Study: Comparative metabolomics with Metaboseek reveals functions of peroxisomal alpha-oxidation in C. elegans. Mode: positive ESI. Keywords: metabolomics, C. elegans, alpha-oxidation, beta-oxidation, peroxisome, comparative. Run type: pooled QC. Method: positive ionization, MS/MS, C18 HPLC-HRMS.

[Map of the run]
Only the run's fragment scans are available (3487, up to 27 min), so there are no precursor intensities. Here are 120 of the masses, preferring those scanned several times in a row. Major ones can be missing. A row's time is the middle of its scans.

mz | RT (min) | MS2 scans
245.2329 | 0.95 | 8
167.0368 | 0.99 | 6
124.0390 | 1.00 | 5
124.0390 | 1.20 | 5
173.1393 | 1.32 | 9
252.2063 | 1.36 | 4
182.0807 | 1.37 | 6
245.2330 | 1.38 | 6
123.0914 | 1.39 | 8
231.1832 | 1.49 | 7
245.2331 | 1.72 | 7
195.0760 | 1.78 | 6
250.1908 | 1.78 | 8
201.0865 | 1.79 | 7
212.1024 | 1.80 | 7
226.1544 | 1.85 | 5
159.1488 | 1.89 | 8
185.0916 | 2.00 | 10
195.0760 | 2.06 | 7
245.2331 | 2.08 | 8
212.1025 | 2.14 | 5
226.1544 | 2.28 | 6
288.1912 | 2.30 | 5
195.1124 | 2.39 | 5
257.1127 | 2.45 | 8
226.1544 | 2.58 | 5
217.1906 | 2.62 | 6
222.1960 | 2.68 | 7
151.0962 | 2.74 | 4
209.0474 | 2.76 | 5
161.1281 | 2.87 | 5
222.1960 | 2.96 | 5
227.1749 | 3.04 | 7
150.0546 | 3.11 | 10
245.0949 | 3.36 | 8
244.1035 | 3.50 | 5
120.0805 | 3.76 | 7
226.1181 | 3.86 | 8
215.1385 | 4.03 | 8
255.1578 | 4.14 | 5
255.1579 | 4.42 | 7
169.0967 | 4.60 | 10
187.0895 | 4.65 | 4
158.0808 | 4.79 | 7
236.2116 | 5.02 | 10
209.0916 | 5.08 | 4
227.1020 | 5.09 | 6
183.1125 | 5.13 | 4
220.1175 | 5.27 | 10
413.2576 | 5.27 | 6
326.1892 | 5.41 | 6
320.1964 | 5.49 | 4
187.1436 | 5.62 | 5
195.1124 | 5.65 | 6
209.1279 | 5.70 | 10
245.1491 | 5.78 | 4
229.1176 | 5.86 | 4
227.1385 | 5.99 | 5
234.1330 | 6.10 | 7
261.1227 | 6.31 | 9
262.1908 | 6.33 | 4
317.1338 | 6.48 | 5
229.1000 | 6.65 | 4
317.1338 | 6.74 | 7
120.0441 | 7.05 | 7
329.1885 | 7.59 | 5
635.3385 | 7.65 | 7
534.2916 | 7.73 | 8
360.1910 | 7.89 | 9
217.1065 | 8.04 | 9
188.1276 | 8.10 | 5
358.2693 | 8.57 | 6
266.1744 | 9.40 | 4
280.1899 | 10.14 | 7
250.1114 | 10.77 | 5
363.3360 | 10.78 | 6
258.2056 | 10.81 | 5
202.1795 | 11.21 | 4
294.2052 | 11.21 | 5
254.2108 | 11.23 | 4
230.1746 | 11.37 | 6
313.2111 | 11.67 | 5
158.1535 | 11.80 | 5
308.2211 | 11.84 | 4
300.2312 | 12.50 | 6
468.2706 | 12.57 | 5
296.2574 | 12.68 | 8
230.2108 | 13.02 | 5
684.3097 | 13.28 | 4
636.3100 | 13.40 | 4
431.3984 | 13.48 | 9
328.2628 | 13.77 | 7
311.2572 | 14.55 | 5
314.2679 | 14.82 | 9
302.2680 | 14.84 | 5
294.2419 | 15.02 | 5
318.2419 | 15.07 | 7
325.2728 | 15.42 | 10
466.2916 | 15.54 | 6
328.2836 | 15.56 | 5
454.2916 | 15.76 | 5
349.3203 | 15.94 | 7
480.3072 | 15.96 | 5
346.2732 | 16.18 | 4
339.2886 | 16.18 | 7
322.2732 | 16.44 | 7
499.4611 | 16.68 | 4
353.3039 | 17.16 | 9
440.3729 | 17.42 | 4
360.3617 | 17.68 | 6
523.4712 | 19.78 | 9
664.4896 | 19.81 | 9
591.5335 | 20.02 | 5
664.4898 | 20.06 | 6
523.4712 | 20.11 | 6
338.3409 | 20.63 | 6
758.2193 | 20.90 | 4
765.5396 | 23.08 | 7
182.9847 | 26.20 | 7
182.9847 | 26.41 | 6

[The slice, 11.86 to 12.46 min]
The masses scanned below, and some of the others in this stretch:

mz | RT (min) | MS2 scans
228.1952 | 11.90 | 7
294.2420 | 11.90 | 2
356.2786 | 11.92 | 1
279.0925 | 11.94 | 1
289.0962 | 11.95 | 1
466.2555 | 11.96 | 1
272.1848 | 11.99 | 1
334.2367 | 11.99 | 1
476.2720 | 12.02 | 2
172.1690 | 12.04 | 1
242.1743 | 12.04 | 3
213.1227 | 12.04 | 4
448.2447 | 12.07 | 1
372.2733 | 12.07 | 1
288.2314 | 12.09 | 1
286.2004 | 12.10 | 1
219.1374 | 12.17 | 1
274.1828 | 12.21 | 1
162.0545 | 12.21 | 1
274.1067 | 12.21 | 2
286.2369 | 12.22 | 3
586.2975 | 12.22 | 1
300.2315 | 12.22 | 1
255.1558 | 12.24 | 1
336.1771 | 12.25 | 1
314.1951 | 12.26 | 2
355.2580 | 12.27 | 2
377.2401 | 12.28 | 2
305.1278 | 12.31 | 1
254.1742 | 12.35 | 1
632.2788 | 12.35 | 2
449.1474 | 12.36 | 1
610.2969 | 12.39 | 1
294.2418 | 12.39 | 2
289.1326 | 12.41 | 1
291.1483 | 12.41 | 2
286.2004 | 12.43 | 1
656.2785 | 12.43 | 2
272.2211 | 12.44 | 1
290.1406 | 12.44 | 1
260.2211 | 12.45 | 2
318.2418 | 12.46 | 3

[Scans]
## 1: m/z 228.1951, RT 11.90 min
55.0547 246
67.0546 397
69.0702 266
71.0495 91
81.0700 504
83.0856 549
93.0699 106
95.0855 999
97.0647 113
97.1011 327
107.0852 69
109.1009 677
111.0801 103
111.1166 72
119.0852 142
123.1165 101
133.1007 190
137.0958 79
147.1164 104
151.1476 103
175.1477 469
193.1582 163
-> Composition C13H26NO2+; not identified further. Confidence 1.00. Likely class: Fatty Acyls.
Assigned peaks: m/z 55.0547 C4H7+; m/z 67.0546 C5H7+; m/z 69.0702 C5H9+; m/z 71.0495 C4H7O+; m/z 81.0700 C6H9+; m/z 83.0856 C6H11+; m/z 93.0699 C7H9+; m/z 95.0855 C7H11+; m/z 97.0647 C6H9O+; m/z 97.1011 C7H13+; m/z 107.0852 C8H11+; m/z 109.1009 C8H13+; m/z 111.0801 C7H11O+; m/z 111.1166 C8H15+; m/z 119.0852 C9H11+; m/z 123.1165 C9H15+; m/z 133.1007 C10H13+; m/z 147.1164 C11H15+; m/z 151.1476 C11H19+ (C2H7NO2 lost); m/z 175.1477 C13H19+ (2 H2O + NH3 lost); m/z 193.1582 C13H21O+ (H2O + NH3 lost)

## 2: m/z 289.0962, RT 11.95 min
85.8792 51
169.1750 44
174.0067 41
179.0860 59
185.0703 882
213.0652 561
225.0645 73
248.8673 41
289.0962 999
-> Composition C18H13N2O2+; not identified further. Confidence 0.90.
Assigned peaks: m/z 179.0860 C14H11+; m/z 185.0703 C11H9N2O+; m/z 213.0652 C12H9N2O2+ (C6H4 lost); m/z 225.0645 C13H9N2O2+ (C5H4 lost); m/z 289.0962 C18H13N2O2+ precursor
Candidates for C18H12N2O2 [M+H]+, with the chance of each: phenyl 9H-pyrido[3,4-b]indole-3-carboxylate, O=C(Oc1ccccc1)c1cc2c(cn1)[nH]c1ccccc12: 0.24; Eudistomin y1, O=C(c1ccc(O)cc1)c1nccc2c1[nH]c1ccccc12: 0.06; not listed: 0.70

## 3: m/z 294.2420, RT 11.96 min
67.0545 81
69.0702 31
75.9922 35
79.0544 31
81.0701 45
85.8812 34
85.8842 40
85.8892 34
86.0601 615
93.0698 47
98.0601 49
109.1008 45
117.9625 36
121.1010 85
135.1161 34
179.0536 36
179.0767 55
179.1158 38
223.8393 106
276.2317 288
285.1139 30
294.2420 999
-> Composition C18H32NO2+; not identified further. Confidence 1.00.
Assigned peaks: m/z 67.0545 C5H7+; m/z 69.0702 C5H9+; m/z 79.0544 C6H7+; m/z 81.0701 C6H9+; m/z 86.0601 C4H8NO+; m/z 93.0698 C7H9+; m/z 98.0601 C5H8NO+; m/z 109.1008 C8H13+; m/z 121.1010 C9H13+; m/z 135.1161 C10H15+; m/z 276.2317 C18H30NO+ (H2O lost); m/z 294.2420 C18H32NO2+ precursor

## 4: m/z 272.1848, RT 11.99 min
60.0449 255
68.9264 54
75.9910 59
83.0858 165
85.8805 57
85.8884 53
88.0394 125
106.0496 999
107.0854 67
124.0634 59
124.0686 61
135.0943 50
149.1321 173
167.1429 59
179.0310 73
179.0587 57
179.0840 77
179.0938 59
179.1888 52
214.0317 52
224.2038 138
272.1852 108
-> C14H26NO4+; most likely C14H25NO4 as [M+H]+. No structure assigned. Confidence 0.90.
Assigned peaks: m/z 60.0449 C2H6NO+; m/z 83.0858 C6H11+; m/z 88.0394 C3H6NO2+; m/z 106.0496 C3H8NO3+; m/z 107.0854 C8H11+; m/z 149.1321 C11H17+; m/z 167.1429 C11H19O+; m/z 272.1852 C14H26NO4+ precursor

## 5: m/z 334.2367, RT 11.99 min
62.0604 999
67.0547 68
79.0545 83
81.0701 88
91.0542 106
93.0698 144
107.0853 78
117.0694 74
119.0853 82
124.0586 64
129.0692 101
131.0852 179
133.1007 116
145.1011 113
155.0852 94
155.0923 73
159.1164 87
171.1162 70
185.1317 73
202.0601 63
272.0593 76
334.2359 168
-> Composition C20H32NO3+; not identified further. Confidence 0.99.
Assigned peaks: m/z 62.0604 C2H8NO+; m/z 67.0547 C5H7+; m/z 79.0545 C6H7+; m/z 81.0701 C6H9+; m/z 91.0542 C7H7+; m/z 93.0698 C7H9+; m/z 107.0853 C8H11+; m/z 117.0694 C9H9+; m/z 119.0853 C9H11+; m/z 129.0692 C10H9+; m/z 131.0852 C10H11+; m/z 133.1007 C10H13+; m/z 145.1011 C11H13+; m/z 155.0852 C12H11+; m/z 159.1164 C12H15+; m/z 171.1162 C13H15+; m/z 185.1317 C14H17+; m/z 334.2359 C20H32NO3+ precursor

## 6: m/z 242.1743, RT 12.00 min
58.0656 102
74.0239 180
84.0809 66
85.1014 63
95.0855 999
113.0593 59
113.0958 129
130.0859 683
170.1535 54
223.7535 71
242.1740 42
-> C13H24NO3+; most likely C13H23NO3 as [M+H]+. No structure assigned. Confidence 0.86.
Assigned peaks: m/z 58.0656 C3H8N+; m/z 74.0239 C2H4NO2+; m/z 84.0809 C5H10N+; m/z 85.1014 C6H13+; m/z 95.0855 C7H11+; m/z 113.0593 C6H9O2+; m/z 113.0958 C7H13O+; m/z 130.0859 C6H12NO2+; m/z 170.1535 C10H20NO+ (C3H4O2 lost); m/z 242.1740 C13H24NO3+ precursor

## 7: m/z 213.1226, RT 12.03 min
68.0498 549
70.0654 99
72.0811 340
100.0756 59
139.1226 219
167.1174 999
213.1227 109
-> Level 3: related to the [M+H]+ ion of Pyroglutamylvaline, CC(C)C(NC(=O)C1CCC(=O)N1)C(=O)O, with -O (-15.9949 Da). Formula C10H16N2O3, [M+H]+. Likely change: one oxygen fewer (a deoxy form). The link is tentative.
Assigned peaks: m/z 68.0498 C4H6N+; m/z 70.0654 C4H8N+; m/z 72.0811 C4H10N+; m/z 100.0756 C5H10NO+; m/z 139.1226 C8H15N2+ (C2H2O3 lost); m/z 167.1174 C9H15N2O+ (CH2O2 lost); m/z 213.1227 C10H17N2O3+ precursor

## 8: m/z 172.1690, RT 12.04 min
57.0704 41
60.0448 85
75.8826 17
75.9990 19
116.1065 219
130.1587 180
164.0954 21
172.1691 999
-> Likely N,N-Dibutylacetamide, CCCCN(CCCC)C(C)=O (C10H21NO, [M+H]+). Confidence 0.71.
Assigned peaks: m/z 57.0704 C4H9+; m/z 60.0448 C2H6NO+; m/z 116.1065 C6H14NO+ (C4H8 lost); m/z 130.1587 C8H20N+ (C2H2O lost); m/z 172.1691 C10H22NO+ precursor
Candidates for C10H21NO [M+H]+, with the chance of each: N,N-Dibutylacetamide, CCCCN(CCCC)C(C)=O: 0.71; not listed: 0.29

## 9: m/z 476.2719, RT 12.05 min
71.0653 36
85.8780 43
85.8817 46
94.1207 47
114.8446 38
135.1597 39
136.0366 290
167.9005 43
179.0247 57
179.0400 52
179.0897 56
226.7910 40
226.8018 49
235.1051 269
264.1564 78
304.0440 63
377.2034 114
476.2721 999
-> Ion formula probably C23H39N3NaO6+. Confidence 0.70.
Assigned peaks: m/z 136.0366 C5H7NNaO2+; m/z 235.1051 C10H16N2NaO3+; m/z 264.1564 C13H23NNaO3+; m/z 377.2034 C18H30N2NaO5+ (C5H9NO lost); m/z 476.2721 C23H39N3NaO6+ precursor

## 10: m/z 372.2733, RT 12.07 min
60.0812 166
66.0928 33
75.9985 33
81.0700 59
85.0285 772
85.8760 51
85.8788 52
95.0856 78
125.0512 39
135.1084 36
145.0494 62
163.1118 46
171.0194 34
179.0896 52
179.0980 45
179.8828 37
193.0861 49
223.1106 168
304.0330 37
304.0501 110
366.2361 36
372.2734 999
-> CAR 13:1;O, C20H37NO5, [M+H]+; acylcarnitine by its class-specific fragments. Only the carbons, unsaturation and extra oxygens of the chain are known.
Assigned peaks: m/z 60.0812 C3H10N+; m/z 81.0700 C6H9+; m/z 85.0285 C4H5O2+; m/z 95.0856 C7H11+; m/z 145.0494 C6H9O4+; m/z 163.1118 C11H15O+; m/z 193.0861 C11H13O3+; m/z 372.2734 C20H38NO5+ precursor

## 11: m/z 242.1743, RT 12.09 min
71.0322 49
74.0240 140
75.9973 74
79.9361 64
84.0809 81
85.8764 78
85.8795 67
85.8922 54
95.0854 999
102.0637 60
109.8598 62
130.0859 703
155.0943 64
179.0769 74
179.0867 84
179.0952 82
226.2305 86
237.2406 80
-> Candidate ion formulas, none certain: C13H24NO3+ 0.62. The first would be C13H23NO3 as [M+H]+. Assuming C13H24NO3+: fragments: 130.0859 C6H12NO2+, 95.0854 C7H11+, 84.0809 C5H10N+, 74.0240 C2H4NO2+. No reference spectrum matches.

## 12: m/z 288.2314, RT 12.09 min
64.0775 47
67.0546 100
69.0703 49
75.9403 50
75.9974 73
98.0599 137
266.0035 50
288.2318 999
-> Composition C19H30NO+; not identified further. Confidence 0.92.
Assigned peaks: m/z 67.0546 C5H7+; m/z 69.0703 C5H9+; m/z 98.0599 C5H8NO+; m/z 288.2318 C19H30NO+ precursor
Candidates for C19H29NO [M+H]+, with the chance of each: CC1CC2C3CCCC3(C)CCC2C2(C)C=CC(=O)NC12: 0.32; CCC12CCCC1C1CCC3NC(=O)C=CC3(C)C1CC2: 0.12; not listed: 0.56

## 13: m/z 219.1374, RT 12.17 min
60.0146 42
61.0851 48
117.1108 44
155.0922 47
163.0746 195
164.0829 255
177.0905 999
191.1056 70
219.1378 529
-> Composition C14H19O2+; not identified further. Confidence 0.99.
Assigned peaks: m/z 163.0746 C10H11O2+ (C4H8 lost); m/z 164.0829 C10H12O2+•; m/z 177.0905 C11H13O2+ (C3H6 lost); m/z 191.1056 C12H15O2+ (C2H4 lost); m/z 219.1378 C14H19O2+ precursor
Candidates for C14H18O2 [M+H]+, with the chance of each: 2,2,7,7-tetramethyl-3,6-dihydrofuro[3,2-g][1]benzofuran, CC1(C)Cc2ccc3c(c2O1)OC(C)(C)C3: 0.24; 2,2-dimethyl-7-(2-methylprop-2-enoxy)-3H-1-benzofuran, C=C(C)COc1cccc2c1OC(C)(C)C2: 0.17; not listed: 0.59

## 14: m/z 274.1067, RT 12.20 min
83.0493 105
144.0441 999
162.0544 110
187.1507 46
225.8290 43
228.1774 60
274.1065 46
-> Composition C15H16NO4+; not identified further. Confidence 1.00.
Assigned peaks: m/z 83.0493 C5H7O+; m/z 144.0441 C9H6NO+; m/z 162.0544 C9H8NO2+; m/z 274.1065 C15H16NO4+ precursor

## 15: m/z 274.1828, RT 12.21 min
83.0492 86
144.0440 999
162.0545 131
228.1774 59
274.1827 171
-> Ion formula probably C14H28NO2S+.

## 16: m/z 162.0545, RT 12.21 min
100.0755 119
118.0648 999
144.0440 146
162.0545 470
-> Neutral formula C9H7NO2 ([M+H]+); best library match Indole-3-carboxylic acid, SMILES O=C(O)c1c[nH]c2ccccc12.
Assigned peaks: m/z 118.0648 C8H8N+ (CO2 lost); m/z 144.0440 C9H6NO+ (H2O lost); m/z 162.0545 C9H8NO2+ precursor

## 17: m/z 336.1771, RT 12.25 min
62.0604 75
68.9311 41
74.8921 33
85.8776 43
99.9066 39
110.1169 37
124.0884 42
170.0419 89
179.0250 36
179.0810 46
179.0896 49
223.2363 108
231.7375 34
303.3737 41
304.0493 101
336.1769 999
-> Composition C16H27NNaO5+; not identified further. This ion alone may not settle the call.

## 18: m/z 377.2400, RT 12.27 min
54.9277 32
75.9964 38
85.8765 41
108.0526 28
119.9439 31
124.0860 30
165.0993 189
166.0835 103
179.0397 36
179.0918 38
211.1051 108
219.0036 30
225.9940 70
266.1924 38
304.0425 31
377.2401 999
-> Ion formula probably C19H34N2NaO4+. A better scan would help confirm this. Confidence 0.69.
Assigned peaks: m/z 165.0993 C7H14N2NaO+; m/z 166.0835 C7H13NNaO2+; m/z 211.1051 C8H16N2NaO3+; m/z 377.2401 C19H34N2NaO4+ precursor

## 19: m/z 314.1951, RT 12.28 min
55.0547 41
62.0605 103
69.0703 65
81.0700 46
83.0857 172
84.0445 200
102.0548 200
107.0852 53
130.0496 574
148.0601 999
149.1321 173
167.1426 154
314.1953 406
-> Composition C16H28NO5+; not identified further. Confidence 0.99.
Assigned peaks: m/z 55.0547 C4H7+; m/z 62.0605 C2H8NO+; m/z 69.0703 C5H9+; m/z 81.0700 C6H9+; m/z 83.0857 C6H11+; m/z 84.0445 C4H6NO+; m/z 102.0548 C4H8NO2+; m/z 107.0852 C8H11+; m/z 130.0496 C5H8NO3+; m/z 148.0601 C5H10NO4+; m/z 149.1321 C11H17+; m/z 167.1426 C11H19O+; m/z 314.1953 C16H28NO5+ precursor

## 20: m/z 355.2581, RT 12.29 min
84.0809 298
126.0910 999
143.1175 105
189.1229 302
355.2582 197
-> C19H35N2O4+; most likely C19H34N2O4 as [M+H]+. No structure assigned. Confidence 0.71. Likely class: Carboxylic acids and derivatives.
Assigned peaks: m/z 84.0809 C5H10N+; m/z 126.0910 C7H12NO+; m/z 143.1175 C7H15N2O+; m/z 189.1229 C8H17N2O3+; m/z 355.2582 C19H35N2O4+ precursor

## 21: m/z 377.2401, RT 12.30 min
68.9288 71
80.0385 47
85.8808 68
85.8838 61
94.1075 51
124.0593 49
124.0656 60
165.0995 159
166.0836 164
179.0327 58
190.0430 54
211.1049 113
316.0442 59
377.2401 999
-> Elutes with scan 20, and the two masses fit one molecule, C19H34N2O4, as [M+H]+ there and [M+Na]+ here. That would make the ion C19H34N2NaO4+.
Assigned peaks: m/z 124.0593 C3H10NO4+; m/z 165.0995 C7H14N2NaO+; m/z 166.0836 C7H13NNaO2+; m/z 179.0327 C9H7O4+; m/z 211.1049 C8H16N2NaO3+; m/z 377.2401 C19H34N2NaO4+ precursor

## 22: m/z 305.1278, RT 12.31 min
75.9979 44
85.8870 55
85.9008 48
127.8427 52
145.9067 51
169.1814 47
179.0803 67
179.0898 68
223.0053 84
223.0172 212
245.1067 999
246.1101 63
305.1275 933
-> Ion formula probably C19H17N2O2+. Confidence 0.80.
Assigned peaks: m/z 179.0803 C9H11N2O2+; m/z 245.1067 C17H13N2+ (C2H4O2 lost); m/z 305.1275 C19H17N2O2+ precursor

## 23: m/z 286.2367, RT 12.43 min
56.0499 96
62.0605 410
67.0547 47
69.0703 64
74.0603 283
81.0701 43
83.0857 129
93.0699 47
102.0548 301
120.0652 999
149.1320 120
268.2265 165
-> C16H32NO3+; most likely C16H31NO3 as [M+H]+. No structure assigned. Confidence 0.84.
Assigned peaks: m/z 56.0499 C3H6N+; m/z 62.0605 C2H8NO+; m/z 67.0547 C5H7+; m/z 69.0703 C5H9+; m/z 74.0603 C3H8NO+; m/z 81.0701 C6H9+; m/z 83.0857 C6H11+; m/z 93.0699 C7H9+; m/z 102.0548 C4H8NO2+; m/z 120.0652 C4H10NO3+; m/z 149.1320 C11H17+; m/z 268.2265 C16H30NO2+ (H2O lost)

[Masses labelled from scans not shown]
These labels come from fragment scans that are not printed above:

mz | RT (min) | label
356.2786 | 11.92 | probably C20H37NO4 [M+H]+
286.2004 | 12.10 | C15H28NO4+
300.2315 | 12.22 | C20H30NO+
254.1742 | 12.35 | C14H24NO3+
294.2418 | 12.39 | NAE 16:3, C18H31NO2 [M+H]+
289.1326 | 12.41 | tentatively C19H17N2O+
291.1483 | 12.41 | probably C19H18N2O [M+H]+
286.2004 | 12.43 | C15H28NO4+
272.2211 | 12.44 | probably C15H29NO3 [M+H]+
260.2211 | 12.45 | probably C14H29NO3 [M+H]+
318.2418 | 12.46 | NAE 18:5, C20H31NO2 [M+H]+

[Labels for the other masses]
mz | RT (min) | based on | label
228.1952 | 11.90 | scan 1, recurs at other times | C13H26NO2+ (perhaps background, or a peak's tail)
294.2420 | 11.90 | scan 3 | C18H32NO2+
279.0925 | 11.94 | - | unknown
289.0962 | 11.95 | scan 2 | C18H13N2O2+
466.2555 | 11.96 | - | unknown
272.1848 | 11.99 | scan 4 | probably C14H25NO4 [M+H]+
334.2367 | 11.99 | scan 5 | C20H32NO3+
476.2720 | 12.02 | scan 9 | tentatively C23H39N3NaO6+
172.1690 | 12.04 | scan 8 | likely N,N-Dibutylacetamide, C10H21NO [M+H]+, usually a lab contaminant
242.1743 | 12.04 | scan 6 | probably C13H23NO3 [M+H]+
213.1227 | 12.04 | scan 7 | probably C10H16N2O3 [M+H]+
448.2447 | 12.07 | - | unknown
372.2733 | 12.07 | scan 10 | CAR 13:1;O, C20H37NO5 [M+H]+
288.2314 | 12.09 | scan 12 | C19H30NO+
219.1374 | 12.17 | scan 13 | C14H19O2+
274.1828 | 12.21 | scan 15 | tentatively C14H28NO2S+
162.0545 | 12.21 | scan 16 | putatively Indole-3-carboxylic acid, C9H7NO2 [M+H]+
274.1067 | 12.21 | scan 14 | C15H16NO4+
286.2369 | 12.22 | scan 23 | probably C16H31NO3 [M+H]+
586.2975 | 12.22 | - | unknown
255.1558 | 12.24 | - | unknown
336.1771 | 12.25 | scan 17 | probably C16H27NNaO5+
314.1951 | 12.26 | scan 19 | C16H28NO5+
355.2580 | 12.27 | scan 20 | probably C19H34N2O4 [M+H]+
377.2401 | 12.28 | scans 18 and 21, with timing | probably [M+Na]+ of the molecule that gives 355.2580 (C19H34N2O4)
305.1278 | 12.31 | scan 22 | tentatively C19H17N2O2+
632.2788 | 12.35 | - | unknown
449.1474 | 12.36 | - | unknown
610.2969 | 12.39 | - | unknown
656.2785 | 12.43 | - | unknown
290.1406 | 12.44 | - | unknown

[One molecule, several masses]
- At 12.27 min, 2 masses probably come from one molecule, C19H34N2O4: 355.2580 [M+H]+ and 377.2401 [M+Na]+.